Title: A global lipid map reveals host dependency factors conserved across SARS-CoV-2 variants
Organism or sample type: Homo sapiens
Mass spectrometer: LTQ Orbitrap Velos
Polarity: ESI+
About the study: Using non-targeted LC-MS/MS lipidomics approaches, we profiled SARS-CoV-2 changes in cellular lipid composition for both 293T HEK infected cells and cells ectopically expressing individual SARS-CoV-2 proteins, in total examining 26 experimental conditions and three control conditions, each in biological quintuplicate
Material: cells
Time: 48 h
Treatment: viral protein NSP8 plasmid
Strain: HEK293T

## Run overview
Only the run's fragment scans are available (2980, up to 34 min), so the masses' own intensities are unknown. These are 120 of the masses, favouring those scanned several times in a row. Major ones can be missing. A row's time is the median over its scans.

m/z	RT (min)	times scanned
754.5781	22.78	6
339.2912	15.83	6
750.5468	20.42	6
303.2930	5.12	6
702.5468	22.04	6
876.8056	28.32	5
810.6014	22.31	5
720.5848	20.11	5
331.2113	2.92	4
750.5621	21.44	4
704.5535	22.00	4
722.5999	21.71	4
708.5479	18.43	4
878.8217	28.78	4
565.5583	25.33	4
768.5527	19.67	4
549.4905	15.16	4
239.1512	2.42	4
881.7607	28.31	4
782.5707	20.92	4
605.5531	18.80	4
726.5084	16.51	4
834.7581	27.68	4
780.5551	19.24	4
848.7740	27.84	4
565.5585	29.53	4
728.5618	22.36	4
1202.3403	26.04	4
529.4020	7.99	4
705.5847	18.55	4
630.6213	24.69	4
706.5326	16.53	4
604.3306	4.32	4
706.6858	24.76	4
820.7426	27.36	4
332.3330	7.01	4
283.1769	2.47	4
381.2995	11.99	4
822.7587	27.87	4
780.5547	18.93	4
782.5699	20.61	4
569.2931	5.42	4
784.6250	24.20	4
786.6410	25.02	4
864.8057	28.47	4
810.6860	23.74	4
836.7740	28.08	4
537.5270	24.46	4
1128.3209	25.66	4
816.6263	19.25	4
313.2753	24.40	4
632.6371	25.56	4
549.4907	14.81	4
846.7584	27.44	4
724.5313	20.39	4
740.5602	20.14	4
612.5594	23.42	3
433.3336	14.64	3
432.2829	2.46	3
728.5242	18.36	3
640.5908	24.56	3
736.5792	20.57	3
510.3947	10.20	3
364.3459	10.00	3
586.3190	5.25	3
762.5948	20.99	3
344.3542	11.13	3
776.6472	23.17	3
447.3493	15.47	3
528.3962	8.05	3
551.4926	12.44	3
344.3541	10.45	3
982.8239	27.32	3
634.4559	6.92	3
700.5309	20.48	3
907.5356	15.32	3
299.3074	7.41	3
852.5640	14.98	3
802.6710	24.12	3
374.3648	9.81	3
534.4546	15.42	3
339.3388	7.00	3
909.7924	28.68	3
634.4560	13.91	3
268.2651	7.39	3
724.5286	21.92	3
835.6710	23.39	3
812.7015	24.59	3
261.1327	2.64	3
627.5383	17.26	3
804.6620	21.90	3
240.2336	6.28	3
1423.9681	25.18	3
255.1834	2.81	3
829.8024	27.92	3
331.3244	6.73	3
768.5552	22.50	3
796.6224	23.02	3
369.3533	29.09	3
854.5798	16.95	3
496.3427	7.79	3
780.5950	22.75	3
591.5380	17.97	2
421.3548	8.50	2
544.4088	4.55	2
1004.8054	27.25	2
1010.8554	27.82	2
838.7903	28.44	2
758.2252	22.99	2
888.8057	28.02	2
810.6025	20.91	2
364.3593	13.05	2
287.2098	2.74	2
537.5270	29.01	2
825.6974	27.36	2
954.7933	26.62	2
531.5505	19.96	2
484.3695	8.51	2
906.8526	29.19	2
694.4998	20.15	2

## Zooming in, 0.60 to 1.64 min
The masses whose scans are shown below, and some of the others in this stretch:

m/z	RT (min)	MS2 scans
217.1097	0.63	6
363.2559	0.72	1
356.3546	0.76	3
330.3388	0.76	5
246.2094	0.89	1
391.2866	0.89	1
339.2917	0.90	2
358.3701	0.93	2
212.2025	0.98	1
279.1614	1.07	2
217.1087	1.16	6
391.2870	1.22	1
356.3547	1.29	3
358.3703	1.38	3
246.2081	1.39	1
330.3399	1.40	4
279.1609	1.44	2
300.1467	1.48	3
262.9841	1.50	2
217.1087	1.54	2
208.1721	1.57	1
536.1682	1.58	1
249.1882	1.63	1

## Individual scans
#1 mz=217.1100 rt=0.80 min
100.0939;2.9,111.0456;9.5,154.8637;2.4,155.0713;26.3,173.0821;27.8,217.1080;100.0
Fragments with one fitting formula: 173.0821 C8H13O4+, 155.0713 C8H11O3+.

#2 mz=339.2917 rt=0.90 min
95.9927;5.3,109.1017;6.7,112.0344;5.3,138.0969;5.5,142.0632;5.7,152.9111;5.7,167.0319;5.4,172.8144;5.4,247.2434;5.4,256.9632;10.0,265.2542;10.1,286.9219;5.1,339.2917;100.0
Ion formula probably C21H39O3+. A better scan would help confirm this.

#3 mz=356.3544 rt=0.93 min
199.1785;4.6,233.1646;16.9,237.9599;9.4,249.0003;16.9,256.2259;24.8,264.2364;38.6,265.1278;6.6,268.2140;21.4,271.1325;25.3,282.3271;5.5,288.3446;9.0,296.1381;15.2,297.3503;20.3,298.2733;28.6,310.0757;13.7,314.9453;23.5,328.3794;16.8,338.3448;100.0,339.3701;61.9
Composition C22H46NO2+; not identified further. Much of the strong signal is not assigned to this ion.

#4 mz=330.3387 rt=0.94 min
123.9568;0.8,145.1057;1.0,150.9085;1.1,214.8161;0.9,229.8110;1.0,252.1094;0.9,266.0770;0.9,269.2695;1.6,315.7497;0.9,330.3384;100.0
Ion formula probably C20H44NO2+.

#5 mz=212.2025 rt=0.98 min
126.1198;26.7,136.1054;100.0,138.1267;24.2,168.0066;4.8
Ion formula probably C13H26NO+. A better scan would help confirm this. Much of the strong signal is not assigned to this ion.

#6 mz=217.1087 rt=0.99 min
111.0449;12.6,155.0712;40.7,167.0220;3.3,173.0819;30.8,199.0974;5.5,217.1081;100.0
Losses from the precursor: H2O to 199.0974. Candidate ion formulas, none certain: C10H17O5+, score 0.88. Top candidate: [M+H]+ of C10H16O5. Under C10H17O5+: assigned ions: 199.0974 C10H15O4+, 173.0819 C8H13O4+, 155.0712 C8H11O3+, 111.0449 C6H7O2+.

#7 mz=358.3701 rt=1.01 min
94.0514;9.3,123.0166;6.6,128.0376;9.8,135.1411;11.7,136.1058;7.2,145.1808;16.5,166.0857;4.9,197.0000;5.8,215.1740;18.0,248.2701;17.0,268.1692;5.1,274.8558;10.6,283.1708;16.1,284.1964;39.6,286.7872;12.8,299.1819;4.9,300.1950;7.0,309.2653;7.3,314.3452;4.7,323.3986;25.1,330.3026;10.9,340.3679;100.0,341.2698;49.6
Ion formula probably C22H48NO2+. Much of the strong signal is not assigned to this ion.

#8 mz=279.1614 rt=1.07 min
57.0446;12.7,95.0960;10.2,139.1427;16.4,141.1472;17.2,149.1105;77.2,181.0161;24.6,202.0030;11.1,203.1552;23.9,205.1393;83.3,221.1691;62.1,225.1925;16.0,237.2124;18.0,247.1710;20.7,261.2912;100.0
Ion formula probably C16H23O4+. A better scan would help confirm this. Much of the strong signal is not assigned to this ion.

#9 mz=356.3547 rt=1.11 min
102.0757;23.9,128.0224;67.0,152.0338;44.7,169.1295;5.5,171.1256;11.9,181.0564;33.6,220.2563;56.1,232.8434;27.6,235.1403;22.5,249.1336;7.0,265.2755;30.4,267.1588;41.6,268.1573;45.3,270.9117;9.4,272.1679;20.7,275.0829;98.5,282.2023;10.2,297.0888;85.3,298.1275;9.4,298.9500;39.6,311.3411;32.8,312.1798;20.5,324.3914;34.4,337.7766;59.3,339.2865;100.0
Ion formula probably C22H46NO2+. Much of the strong signal is not assigned to this ion.

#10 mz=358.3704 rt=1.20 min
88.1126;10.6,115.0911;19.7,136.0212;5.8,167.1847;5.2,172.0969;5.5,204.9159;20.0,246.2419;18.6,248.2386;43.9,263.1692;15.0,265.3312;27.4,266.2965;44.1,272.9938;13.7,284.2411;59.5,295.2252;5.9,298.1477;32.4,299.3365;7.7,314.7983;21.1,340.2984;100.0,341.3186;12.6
Ion formula probably C22H48NO2+. A better scan would help confirm this. Much of the strong signal is not assigned to this ion.

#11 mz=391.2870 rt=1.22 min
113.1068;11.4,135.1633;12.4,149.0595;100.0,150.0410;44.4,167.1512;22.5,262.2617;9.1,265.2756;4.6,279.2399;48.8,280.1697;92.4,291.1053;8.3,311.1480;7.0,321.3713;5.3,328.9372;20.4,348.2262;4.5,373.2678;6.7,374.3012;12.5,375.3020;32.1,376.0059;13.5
Ion formula probably C24H39O4+. A better scan would help confirm this. Much of the strong signal is not assigned to this ion.

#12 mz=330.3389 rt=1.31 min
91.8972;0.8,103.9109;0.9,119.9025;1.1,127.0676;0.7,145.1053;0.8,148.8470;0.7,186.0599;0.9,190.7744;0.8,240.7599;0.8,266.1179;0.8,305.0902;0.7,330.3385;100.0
Ion formula probably C20H44NO2+. A better scan would help confirm this.

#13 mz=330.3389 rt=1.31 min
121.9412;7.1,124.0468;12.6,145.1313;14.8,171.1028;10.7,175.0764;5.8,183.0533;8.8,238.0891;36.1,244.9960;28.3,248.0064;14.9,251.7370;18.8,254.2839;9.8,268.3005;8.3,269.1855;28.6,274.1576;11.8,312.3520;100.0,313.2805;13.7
Ion formula probably C20H44NO2+. A better scan would help confirm this. Much of the strong signal is not assigned to this ion.

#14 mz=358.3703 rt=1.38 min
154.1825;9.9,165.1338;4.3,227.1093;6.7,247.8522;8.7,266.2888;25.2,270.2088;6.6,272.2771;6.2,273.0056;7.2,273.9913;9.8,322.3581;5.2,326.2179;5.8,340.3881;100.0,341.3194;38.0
Ion formula probably C22H48NO2+. Much of the strong signal is not assigned to this ion.

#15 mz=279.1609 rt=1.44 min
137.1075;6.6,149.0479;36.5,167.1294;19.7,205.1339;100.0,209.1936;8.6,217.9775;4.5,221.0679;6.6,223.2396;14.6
Ion formula probably C16H23O4+. A better scan would help confirm this. Much of the strong signal is not assigned to this ion.

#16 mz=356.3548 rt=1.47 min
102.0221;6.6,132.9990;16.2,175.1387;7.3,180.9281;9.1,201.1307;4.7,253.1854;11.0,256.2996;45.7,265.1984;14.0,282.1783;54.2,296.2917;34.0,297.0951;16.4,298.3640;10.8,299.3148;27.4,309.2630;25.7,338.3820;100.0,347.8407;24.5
Ion formula probably C22H46NO2+. A better scan would help confirm this. Much of the strong signal is not assigned to this ion.

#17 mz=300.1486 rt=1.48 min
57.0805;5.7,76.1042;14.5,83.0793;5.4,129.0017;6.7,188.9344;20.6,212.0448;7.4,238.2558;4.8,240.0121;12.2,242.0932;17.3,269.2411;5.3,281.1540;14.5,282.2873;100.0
Ion formula probably C14H23ClN3O2+. A better scan would help confirm this. Much of the strong signal is not assigned to this ion.

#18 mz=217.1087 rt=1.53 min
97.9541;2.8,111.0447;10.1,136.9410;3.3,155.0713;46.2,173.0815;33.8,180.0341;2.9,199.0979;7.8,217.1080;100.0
Losses from the precursor: H2O to 199.0979. Candidate ion formulas, none certain: C10H17O5+, score 0.87. Top candidate: [M+H]+ of C10H16O5. Under C10H17O5+: peaks explained: 199.0979 C10H15O4+, 173.0815 C8H13O4+, 155.0713 C8H11O3+, 111.0447 C6H7O2+.

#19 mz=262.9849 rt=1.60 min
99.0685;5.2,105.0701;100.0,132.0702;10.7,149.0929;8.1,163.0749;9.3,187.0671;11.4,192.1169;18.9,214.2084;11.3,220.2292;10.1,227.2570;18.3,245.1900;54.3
No confident match or formula.

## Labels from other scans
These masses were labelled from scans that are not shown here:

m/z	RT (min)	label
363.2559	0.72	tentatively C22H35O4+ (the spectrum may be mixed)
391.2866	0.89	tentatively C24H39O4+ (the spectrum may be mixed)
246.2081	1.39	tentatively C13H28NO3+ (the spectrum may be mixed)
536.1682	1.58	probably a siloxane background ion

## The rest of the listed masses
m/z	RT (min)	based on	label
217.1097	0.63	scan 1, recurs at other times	not assigned (perhaps background, or a peak's tail)
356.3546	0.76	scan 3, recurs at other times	probably C22H46NO2+ (the spectrum may be mixed) (perhaps background, or a peak's tail)
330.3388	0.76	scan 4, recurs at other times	tentatively C20H44NO2+ (perhaps background, or a peak's tail)
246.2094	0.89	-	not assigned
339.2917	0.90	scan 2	tentatively C21H39O3+
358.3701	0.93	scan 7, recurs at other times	tentatively C22H48NO2+ (the spectrum may be mixed) (perhaps background, or a peak's tail)
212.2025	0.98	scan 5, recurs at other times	tentatively C13H26NO+ (the spectrum may be mixed) (perhaps background, or a peak's tail)
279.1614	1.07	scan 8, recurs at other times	tentatively C16H23O4+ (the spectrum may be mixed) (perhaps background, or a peak's tail)
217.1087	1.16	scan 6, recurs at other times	not assigned (perhaps background, or a peak's tail)
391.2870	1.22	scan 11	tentatively C24H39O4+ (the spectrum may be mixed)
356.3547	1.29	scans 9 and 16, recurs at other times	tentatively C22H46NO2+ (the spectrum may be mixed) (perhaps background, or a peak's tail)
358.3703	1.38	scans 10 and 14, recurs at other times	tentatively C22H48NO2+ (the spectrum may be mixed) (perhaps background, or a peak's tail)
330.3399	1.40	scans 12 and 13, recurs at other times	tentatively C20H44NO2+ (perhaps background, or a peak's tail)
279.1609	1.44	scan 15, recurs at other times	tentatively C16H23O4+ (the spectrum may be mixed) (perhaps background, or a peak's tail)
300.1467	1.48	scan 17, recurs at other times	tentatively C14H23ClN3O2+ (the spectrum may be mixed) (perhaps background, or a peak's tail)
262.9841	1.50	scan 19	not assigned
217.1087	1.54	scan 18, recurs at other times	not assigned (perhaps background, or a peak's tail)
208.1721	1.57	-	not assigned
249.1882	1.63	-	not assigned